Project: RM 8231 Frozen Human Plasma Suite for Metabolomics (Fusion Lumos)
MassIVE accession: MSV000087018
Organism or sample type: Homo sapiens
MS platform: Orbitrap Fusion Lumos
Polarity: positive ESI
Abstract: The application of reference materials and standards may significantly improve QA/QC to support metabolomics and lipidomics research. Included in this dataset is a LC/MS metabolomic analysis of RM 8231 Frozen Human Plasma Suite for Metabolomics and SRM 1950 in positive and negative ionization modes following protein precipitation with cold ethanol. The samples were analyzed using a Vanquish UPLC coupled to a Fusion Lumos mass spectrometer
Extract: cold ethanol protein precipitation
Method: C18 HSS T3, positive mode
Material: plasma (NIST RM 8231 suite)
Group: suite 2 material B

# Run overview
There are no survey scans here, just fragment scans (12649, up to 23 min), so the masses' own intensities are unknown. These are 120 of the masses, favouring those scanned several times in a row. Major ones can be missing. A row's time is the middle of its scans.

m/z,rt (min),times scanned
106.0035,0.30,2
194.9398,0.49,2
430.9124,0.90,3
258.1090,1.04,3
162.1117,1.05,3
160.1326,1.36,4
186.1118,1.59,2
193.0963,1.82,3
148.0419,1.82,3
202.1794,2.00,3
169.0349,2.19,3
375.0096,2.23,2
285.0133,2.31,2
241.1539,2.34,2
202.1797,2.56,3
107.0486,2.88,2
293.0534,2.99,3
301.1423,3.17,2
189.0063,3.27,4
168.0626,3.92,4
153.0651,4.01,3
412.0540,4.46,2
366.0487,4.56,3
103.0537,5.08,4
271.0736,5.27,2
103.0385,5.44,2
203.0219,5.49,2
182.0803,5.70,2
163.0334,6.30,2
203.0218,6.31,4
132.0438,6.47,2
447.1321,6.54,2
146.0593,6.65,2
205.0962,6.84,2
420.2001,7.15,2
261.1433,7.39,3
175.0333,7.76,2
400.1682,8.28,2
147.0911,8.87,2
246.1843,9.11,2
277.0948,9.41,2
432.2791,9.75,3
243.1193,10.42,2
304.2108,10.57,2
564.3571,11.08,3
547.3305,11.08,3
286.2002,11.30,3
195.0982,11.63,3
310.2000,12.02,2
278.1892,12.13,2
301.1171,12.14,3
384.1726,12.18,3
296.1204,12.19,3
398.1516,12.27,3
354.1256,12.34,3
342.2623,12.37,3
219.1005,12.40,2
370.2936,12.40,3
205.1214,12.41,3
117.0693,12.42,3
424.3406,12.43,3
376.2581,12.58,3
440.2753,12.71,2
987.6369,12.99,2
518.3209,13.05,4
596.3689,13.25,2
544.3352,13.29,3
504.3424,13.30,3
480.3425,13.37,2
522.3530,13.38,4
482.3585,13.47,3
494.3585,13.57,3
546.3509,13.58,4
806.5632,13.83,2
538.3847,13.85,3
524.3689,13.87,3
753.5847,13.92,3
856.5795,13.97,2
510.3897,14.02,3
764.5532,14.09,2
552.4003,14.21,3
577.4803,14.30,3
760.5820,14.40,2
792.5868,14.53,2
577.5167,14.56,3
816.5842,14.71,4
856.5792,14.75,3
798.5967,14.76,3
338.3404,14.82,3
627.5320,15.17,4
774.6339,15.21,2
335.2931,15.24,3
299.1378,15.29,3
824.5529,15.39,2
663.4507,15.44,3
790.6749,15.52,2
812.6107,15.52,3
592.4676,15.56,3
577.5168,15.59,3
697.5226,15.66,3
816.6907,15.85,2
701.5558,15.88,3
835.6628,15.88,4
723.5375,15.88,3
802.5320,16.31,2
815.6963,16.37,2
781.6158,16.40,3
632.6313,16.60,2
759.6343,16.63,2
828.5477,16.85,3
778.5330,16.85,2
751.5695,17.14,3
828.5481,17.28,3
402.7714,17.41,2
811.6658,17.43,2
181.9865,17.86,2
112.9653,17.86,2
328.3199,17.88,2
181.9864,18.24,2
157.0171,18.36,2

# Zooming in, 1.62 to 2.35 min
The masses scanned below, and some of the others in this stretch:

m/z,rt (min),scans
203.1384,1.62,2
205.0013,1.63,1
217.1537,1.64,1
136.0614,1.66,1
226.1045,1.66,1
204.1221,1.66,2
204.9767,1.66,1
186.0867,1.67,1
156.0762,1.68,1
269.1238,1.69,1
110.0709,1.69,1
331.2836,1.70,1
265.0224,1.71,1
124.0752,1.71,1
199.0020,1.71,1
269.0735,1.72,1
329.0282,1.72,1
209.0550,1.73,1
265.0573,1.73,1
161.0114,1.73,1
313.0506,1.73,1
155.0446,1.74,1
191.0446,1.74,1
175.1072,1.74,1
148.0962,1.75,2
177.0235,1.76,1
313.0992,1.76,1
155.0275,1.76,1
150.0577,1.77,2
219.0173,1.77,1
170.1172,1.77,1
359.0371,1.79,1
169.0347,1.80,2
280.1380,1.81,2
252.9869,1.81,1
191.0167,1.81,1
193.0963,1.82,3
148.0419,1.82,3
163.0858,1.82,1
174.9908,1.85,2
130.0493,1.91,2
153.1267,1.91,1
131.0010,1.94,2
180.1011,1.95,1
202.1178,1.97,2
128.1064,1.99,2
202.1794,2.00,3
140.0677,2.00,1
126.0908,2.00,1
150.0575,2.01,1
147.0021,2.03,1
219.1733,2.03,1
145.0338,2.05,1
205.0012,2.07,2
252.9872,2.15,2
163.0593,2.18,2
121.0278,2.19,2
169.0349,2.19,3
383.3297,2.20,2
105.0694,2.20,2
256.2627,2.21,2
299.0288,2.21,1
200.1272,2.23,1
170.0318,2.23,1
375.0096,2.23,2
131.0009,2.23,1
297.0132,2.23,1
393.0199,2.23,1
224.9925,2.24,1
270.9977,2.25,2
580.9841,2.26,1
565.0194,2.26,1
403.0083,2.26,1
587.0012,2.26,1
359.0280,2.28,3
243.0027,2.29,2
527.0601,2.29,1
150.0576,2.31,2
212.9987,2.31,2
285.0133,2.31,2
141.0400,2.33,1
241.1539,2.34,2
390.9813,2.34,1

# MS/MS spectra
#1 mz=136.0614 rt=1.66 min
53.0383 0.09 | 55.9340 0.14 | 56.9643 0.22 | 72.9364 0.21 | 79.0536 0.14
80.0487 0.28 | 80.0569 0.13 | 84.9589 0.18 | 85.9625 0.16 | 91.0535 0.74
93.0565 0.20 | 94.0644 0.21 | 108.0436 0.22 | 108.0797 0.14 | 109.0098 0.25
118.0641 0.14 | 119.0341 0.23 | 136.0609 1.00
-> Best ion formula, uncertain: C5H6N5+.

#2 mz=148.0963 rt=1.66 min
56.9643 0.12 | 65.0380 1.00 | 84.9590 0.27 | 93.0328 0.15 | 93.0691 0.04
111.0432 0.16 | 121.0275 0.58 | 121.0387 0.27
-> Composition C6H14NO3+; not identified further. Some main peaks are unassigned, so the spectrum may be mixed.

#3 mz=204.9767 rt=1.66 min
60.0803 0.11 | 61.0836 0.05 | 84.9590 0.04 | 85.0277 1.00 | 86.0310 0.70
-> Formula: undetermined. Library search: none.

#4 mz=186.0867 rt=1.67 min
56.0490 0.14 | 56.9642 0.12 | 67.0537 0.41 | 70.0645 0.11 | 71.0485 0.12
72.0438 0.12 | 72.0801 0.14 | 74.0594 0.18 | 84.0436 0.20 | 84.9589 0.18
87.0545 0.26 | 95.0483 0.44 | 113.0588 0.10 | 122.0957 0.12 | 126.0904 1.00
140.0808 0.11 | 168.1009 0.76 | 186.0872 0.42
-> Best ion formula, uncertain: C7H12N3O3+. This spectrum alone may not be enough to confirm it. Estimated probability 0.77.
Peaks:
  186.0872 = C7H12N3O3+ (precursor)
  140.0808 = C6H10N3O+ (loss of CH2O2)
  113.0588 = C6H9O2+ (loss of CH3N3O)
  95.0483 = C6H7O+ (loss of CH5N3O2)
  87.0545 = C3H7N2O+ (loss of C4H5NO2)
  84.0436 = C4H6NO+ (loss of C3H6N2O2)
  74.0594 = C3H8NO+ (loss of C4H4N2O2)
  72.0801 = C4H10N+ (loss of C3H2N2O3)
  72.0438 = C3H6NO+ (loss of C4H6N2O2)
  71.0485 = C4H7O+ (loss of C3H5N3O2)
  70.0645 = C4H8N+ (loss of C3H4N2O3)
  67.0537 = C5H7+ (loss of C2H5N3O3)
  56.0490 = C3H6N+ (loss of C4H6N2O3)

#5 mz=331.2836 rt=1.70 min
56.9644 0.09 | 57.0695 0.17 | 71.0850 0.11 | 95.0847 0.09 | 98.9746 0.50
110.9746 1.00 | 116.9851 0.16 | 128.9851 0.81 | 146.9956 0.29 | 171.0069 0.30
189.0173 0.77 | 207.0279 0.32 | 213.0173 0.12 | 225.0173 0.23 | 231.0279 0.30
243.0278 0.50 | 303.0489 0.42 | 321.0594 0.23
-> Composition C19H39O4+; not identified further. Some main peaks are unassigned, so the spectrum may be mixed.

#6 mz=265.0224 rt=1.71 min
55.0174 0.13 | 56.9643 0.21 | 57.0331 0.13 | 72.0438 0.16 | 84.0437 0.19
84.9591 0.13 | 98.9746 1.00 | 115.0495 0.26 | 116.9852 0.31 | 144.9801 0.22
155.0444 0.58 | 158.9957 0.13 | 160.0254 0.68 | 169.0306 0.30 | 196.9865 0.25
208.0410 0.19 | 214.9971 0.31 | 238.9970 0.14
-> Likely calcium adduct ion: CaC7H13O8+. This scan alone may not settle the call. Estimated probability 0.90.

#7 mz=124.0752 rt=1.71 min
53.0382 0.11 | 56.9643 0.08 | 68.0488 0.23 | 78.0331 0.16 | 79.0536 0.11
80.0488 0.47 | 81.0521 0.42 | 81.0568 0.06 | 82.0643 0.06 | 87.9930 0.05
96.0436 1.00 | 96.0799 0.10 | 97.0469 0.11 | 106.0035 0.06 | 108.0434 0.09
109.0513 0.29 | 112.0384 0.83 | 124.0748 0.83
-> Ion C7H10NO+, likely [M+H]+ of C7H9NO; structure open. Estimated probability 0.71.
Peaks:
  124.0748 = C7H10NO+ (precursor)
  109.0513 = C6H7NO+•
  108.0434 = C6H6NO+ (loss of CH4)
  96.0799 = C6H10N+ (loss of CO)
  96.0436 = C5H6NO+ (loss of C2H4)
  82.0643 = C5H8N+ (loss of C2H2O)
  80.0488 = C5H6N+ (loss of C2H4O)
  79.0536 = C6H7+ (loss of CH3NO)
  78.0331 = C5H4N+ (loss of C2H6O)
  68.0488 = C4H6N+ (loss of C3H4O)
  53.0382 = C4H5+ (loss of C3H5NO)

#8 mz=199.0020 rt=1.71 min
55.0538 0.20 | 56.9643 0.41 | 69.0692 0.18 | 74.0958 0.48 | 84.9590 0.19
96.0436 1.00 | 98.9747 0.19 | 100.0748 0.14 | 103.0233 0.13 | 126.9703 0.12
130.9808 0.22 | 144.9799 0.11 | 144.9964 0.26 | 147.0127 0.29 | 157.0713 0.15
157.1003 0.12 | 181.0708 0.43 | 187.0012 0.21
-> Formula: undetermined. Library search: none.

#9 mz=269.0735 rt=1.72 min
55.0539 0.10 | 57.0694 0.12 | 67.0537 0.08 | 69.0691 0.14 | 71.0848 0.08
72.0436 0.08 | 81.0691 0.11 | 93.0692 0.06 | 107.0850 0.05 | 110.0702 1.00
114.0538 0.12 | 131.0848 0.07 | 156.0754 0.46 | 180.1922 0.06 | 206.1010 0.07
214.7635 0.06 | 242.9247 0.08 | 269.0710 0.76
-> Likely 5,6-Dihydrouridine, O=C1CCN(C2OC(CO)C(O)C2O)C(=O)N1 (C9H14N2O6, [M+Na]+). Another ion of the same compound would help confirm this. Estimated probability 0.70.
Peaks:
  269.0710 = C9H14N2NaO6+ (precursor)
  114.0538 = C5H8NO2+ (loss of C4H6NNaO4)
  107.0850 = C8H11+ (loss of CH3N2NaO6)
  93.0692 = C7H9+ (loss of C2H5N2NaO6)
  81.0691 = C6H9+ (loss of C3H5N2NaO6)
  72.0436 = C3H6NO+ (loss of C6H8NNaO5)
  71.0848 = C5H11+ (loss of C4H3N2NaO6)
  69.0691 = C5H9+
  67.0537 = C5H7+
  57.0694 = C4H9+
  55.0539 = C4H7+

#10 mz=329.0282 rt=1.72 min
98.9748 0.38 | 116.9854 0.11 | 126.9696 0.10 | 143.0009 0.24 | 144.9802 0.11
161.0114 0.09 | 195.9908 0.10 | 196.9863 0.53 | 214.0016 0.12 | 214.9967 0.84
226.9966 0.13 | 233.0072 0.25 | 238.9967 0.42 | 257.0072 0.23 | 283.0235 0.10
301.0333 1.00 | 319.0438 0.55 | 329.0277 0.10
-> Likely metal adduct ion. Estimated probability 0.74.

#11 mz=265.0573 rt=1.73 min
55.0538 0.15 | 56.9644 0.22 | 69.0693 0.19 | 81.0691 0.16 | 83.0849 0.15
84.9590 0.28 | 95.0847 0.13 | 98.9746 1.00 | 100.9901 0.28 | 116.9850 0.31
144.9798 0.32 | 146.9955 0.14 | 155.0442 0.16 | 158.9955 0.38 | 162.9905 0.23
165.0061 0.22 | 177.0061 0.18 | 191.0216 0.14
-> By mass alone: 155.0442 C6H7N2O3+, 83.0849 C6H11+, 81.0691 C6H9+, 69.0693 C5H9+, 55.0538 C4H7+. Formula: undetermined. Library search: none.

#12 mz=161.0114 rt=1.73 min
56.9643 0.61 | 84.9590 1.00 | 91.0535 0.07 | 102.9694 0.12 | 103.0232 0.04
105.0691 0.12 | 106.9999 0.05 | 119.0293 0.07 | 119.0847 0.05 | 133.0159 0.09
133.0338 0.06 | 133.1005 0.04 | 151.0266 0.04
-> Likely metal adduct ion. Estimated probability 0.68.

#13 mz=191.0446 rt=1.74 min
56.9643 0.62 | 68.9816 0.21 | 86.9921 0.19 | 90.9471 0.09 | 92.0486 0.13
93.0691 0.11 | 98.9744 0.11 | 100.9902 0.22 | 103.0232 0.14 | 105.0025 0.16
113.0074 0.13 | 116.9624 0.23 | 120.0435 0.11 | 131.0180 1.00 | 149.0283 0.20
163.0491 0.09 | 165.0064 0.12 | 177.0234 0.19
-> Composition C9H7N2O3+; not identified further. Another ion of the same compound would help confirm this. Some main peaks are unassigned, so the spectrum may be mixed.

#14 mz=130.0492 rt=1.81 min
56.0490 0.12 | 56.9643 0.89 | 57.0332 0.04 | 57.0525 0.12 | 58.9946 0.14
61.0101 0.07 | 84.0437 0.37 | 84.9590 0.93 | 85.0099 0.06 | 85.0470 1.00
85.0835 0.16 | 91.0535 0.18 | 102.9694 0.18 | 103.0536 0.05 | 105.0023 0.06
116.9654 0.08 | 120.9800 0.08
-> Composition C5H8NO3+; not identified further. This scan alone may not settle the call. Some main peaks are unassigned, so the spectrum may be mixed.

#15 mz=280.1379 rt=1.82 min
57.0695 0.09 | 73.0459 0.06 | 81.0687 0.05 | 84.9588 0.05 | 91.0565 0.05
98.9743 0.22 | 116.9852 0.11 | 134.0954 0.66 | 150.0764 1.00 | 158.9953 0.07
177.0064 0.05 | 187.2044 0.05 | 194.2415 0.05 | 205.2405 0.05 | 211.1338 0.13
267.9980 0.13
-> Composition C11H22NO7+; not identified further. This scan alone may not settle the call.

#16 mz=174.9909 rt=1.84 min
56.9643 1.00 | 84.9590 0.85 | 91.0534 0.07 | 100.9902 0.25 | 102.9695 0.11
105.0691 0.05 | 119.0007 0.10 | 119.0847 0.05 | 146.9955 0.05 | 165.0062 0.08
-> Likely calcium adduct ion: CaC4H7O5+. Estimated probability 0.93.

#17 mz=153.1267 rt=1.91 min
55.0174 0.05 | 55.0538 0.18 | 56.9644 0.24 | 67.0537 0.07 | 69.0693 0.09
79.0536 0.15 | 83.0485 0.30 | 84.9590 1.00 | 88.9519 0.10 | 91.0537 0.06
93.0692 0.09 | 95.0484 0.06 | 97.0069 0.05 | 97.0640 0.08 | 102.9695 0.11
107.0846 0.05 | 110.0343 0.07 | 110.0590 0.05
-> Ion C10H17O+, likely [M+H]+ of C10H16O; structure open. Some main peaks are unassigned, so the spectrum may be mixed.

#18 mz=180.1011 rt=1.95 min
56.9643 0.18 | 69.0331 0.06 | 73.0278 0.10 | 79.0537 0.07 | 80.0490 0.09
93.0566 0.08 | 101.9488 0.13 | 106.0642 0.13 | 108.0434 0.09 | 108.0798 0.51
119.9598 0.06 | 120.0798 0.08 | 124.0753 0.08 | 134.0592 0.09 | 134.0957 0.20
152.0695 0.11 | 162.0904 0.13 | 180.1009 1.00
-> Ion C10H14NO2+, likely [M+H]+ of C10H13NO2; structure open. Estimated probability 0.83.
Peaks:
  180.1009 = C10H14NO2+ (precursor)
  162.0904 = C10H12NO+ (loss of H2O)
  152.0695 = C8H10NO2+ (loss of C2H4)
  134.0957 = C9H12N+ (loss of CH2O2)
  134.0592 = C8H8NO+ (loss of C2H6O)
  124.0753 = C7H10NO+ (loss of C3H4O)
  120.0798 = C8H10N+ (loss of C2H4O2)
  108.0798 = C7H10N+ (loss of C3H4O2)
  108.0434 = C6H6NO+ (loss of C4H8O)
  106.0642 = C7H8N+ (loss of C3H6O2)
  93.0566 = C6H7N+•
  80.0490 = C5H6N+ (loss of C5H8O2)
  79.0537 = C6H7+ (loss of C4H7NO2)
  73.0278 = C3H5O2+ (loss of C7H9N)
  69.0331 = C4H5O+ (loss of C6H9NO)

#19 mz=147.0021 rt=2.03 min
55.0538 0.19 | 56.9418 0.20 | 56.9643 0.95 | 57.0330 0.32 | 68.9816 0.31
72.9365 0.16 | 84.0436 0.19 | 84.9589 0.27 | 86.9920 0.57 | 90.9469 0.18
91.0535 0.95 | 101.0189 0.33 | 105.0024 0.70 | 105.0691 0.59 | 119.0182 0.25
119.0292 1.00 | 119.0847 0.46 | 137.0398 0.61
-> Formula: undetermined. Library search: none.

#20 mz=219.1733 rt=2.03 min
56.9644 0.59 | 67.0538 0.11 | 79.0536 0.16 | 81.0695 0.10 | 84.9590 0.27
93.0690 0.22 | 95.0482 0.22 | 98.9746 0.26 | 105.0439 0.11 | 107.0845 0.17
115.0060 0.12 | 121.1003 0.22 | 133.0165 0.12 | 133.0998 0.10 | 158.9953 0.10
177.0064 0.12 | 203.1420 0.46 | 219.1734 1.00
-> Ion C15H23O+, likely [M+H]+ of C15H22O; structure open. Estimated probability 0.72.
Structure candidates for C15H22O [M+H]+, most likely first:
  Muurolladie-3-One, CC1=CC2C(CC1=O)C(C)=CCC2C(C)C 45%
  beta-Sinensal, C=CC(=C)CCC=C(C)CCC=C(C)C=O 3%
  something else 52%
Peaks:
  219.1734 = C15H23O+ (precursor)
  203.1420 = C14H19O+ (loss of CH4)
  133.0998 = C10H13+ (loss of C5H10O)
  121.1003 = C9H13+ (loss of C6H10O)
  107.0845 = C8H11+ (loss of C7H12O)
  95.0482 = C6H7O+ (loss of C9H16)
  93.0690 = C7H9+ (loss of C8H14O)
  81.0695 = C6H9+ (loss of C9H14O)
  79.0536 = C6H7+ (loss of C9H16O)
  67.0538 = C5H7+ (loss of C10H16O)

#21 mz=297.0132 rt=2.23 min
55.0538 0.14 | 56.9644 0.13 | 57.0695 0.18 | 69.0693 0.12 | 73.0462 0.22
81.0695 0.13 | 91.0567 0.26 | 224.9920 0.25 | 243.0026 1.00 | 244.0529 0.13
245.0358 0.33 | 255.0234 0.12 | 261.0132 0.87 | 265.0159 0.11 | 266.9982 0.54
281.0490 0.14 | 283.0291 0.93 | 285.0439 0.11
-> By mass alone: 81.0695 C6H9+, 69.0693 C5H9+, 57.0695 C4H9+, 55.0538 C4H7+. Formula: undetermined. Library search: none.

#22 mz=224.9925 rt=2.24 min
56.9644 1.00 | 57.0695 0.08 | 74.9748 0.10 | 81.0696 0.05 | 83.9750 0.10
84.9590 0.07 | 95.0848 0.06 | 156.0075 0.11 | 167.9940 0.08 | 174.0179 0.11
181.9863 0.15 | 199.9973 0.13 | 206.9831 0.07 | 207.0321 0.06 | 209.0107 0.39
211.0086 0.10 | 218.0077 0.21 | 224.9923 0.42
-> Likely calcium adduct ion: CaC5H5N4O4+. Estimated probability 0.51.

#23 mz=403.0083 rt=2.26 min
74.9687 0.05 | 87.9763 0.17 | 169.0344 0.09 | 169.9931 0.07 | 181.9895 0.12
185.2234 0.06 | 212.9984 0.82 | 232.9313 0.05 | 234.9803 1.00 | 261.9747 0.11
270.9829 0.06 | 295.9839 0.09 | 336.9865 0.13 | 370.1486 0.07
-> Likely inorganic or metal-containing ion. Estimated probability 0.80.

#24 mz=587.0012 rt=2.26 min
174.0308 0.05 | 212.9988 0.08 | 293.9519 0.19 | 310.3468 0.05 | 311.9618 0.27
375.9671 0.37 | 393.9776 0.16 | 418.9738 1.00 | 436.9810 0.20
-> Likely inorganic or metal-containing ion. Estimated probability 0.80.

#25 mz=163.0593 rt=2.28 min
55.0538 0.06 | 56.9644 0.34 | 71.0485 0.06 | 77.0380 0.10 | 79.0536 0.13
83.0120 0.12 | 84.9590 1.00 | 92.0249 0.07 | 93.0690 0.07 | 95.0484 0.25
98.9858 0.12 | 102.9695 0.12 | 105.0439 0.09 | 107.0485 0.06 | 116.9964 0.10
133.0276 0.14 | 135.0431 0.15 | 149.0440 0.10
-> Best ion formula, uncertain: C6H11O5+. Some main peaks are unassigned, so the spectrum may be mixed.

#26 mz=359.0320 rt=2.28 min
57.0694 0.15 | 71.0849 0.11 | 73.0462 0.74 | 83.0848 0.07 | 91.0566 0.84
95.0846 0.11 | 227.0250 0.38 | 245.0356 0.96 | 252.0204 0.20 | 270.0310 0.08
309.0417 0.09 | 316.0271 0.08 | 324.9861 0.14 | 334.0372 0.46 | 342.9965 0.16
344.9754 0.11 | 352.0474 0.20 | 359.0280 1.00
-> By mass alone: 95.0846 C7H11+, 83.0848 C6H11+, 71.0849 C5H11+, 57.0694 C4H9+. Formula: undetermined. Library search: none.

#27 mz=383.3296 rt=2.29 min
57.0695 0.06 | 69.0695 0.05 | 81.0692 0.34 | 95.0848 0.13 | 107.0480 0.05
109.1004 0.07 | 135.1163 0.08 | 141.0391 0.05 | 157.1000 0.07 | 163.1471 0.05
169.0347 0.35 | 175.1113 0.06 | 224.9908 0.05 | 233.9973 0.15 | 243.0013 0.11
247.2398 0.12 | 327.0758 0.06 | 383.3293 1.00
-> Ion C27H43O+, likely [M+H]+ of C27H42O; structure open. Estimated probability 0.71.
Structure candidates for C27H42O [M+H]+, most likely first:
  3,5-cholestadien-7-one, CC(C)CCCC(C)C1CCC2C3C(=O)C=C4C=CCCC4(C)C3CCC12C 14%
  CC(C)CCCC(C)C1CCC2C3CC=C4CC(O)C=CC4(C)C3=CCC12C 9%
  something else 77%
Peaks:
  383.3293 = C27H43O+ (precursor)
  247.2398 = C18H31+ (loss of C9H12O)
  175.1113 = C12H15O+
  163.1471 = C12H19+
  157.1000 = C12H13+
  135.1163 = C10H15+
  109.1004 = C8H13+
  107.0480 = C7H7O+
  95.0848 = C7H11+
  81.0692 = C6H9+
  69.0695 = C5H9+
  57.0695 = C4H9+

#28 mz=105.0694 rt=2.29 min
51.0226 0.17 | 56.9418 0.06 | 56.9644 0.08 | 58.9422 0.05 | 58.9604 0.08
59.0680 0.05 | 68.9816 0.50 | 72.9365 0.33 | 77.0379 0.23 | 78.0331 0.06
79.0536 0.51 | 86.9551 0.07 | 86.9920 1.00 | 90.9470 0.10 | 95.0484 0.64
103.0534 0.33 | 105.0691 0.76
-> Best ion formula, uncertain: C8H9+.

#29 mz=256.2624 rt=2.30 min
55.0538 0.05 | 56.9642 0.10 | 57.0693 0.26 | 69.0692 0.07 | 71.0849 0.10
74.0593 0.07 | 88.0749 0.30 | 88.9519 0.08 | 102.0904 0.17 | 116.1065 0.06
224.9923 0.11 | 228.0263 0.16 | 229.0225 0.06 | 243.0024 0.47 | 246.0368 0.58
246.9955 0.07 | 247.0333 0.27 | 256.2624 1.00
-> Composition C16H34NO+; not identified further.

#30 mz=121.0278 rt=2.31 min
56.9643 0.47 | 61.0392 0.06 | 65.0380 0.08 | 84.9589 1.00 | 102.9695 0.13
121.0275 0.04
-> Best ion formula, uncertain: C7H5O2+. May be an in-source fragment. Some main peaks are unassigned, so the spectrum may be mixed.

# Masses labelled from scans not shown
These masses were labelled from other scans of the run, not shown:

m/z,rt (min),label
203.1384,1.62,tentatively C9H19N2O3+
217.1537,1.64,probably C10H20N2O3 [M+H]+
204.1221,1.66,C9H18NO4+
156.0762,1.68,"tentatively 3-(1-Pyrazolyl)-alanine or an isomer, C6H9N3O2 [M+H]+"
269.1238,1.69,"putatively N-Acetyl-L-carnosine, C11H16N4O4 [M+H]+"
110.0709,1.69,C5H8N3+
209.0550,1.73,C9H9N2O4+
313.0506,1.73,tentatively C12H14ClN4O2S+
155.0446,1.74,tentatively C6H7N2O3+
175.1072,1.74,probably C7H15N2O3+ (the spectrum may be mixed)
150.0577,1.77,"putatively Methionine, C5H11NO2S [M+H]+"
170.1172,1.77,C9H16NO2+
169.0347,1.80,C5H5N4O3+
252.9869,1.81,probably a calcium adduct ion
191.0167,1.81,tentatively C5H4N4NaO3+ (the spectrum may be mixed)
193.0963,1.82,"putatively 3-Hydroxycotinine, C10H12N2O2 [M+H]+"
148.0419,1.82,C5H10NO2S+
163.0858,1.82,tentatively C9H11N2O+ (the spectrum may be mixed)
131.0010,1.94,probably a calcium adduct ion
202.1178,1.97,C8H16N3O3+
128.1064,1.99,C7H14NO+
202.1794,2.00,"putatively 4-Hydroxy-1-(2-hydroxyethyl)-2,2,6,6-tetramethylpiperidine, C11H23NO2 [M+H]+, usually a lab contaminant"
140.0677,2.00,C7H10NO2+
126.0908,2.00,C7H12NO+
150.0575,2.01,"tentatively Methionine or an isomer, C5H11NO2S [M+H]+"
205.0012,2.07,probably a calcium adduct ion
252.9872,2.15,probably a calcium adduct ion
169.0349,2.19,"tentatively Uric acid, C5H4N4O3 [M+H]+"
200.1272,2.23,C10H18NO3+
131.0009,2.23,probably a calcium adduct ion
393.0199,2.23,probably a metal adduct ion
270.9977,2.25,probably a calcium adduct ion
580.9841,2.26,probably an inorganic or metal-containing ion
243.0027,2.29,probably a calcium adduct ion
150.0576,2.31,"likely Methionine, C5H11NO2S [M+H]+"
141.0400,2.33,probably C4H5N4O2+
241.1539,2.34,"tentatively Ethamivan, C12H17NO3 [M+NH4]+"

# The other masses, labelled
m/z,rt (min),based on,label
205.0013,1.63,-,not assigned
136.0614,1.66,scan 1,tentatively C5H6N5+
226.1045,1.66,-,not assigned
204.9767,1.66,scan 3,not assigned
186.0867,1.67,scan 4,tentatively C7H12N3O3+
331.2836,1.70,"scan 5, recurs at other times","probably C19H39O4+ (the spectrum may be mixed) (perhaps background, or a peak's tail)"
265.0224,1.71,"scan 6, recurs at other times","probably a calcium adduct ion (perhaps background, or a peak's tail)"
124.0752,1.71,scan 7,probably C7H9NO [M+H]+
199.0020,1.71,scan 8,not assigned
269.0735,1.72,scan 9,"likely 5,6-Dihydrouridine, C9H14N2O6 [M+Na]+"
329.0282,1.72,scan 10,probably a metal adduct ion
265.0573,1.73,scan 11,not assigned
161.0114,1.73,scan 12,probably a metal adduct ion
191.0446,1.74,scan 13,probably C9H7N2O3+ (the spectrum may be mixed)
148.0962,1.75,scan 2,probably C6H14NO3+ (the spectrum may be mixed)
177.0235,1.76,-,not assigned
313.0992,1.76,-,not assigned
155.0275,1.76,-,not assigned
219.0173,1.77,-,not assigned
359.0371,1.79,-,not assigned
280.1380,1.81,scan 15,probably C11H22NO7+
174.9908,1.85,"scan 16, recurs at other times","probably a calcium adduct ion (perhaps background, or a peak's tail)"
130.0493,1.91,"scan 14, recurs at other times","probably C5H8NO3+ (the spectrum may be mixed) (perhaps background, or a peak's tail)"
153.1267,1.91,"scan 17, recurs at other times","probably C10H16O [M+H]+ (the spectrum may be mixed) (perhaps background, or a peak's tail)"
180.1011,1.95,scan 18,probably C10H13NO2 [M+H]+
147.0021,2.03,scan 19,not assigned
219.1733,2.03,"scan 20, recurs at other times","probably C15H22O [M+H]+ (perhaps background, or a peak's tail)"
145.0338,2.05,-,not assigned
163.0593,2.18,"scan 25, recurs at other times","tentatively C6H11O5+ (the spectrum may be mixed) (perhaps background, or a peak's tail)"
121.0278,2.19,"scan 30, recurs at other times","tentatively C7H5O2+ (the spectrum may be mixed) (perhaps background, or a peak's tail)"
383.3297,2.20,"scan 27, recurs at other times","probably C27H42O [M+H]+ (perhaps background, or a peak's tail)"
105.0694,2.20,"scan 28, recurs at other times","tentatively C8H9+ (perhaps background, or a peak's tail)"
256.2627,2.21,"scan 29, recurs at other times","probably C16H34NO+ (perhaps background, or a peak's tail)"
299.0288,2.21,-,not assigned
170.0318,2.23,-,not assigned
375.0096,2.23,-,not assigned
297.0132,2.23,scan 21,not assigned
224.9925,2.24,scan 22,probably a calcium adduct ion
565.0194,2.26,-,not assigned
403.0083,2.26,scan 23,probably an inorganic or metal-containing ion
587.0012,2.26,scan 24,probably an inorganic or metal-containing ion
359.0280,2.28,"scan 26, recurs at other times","not assigned (perhaps background, or a peak's tail)"
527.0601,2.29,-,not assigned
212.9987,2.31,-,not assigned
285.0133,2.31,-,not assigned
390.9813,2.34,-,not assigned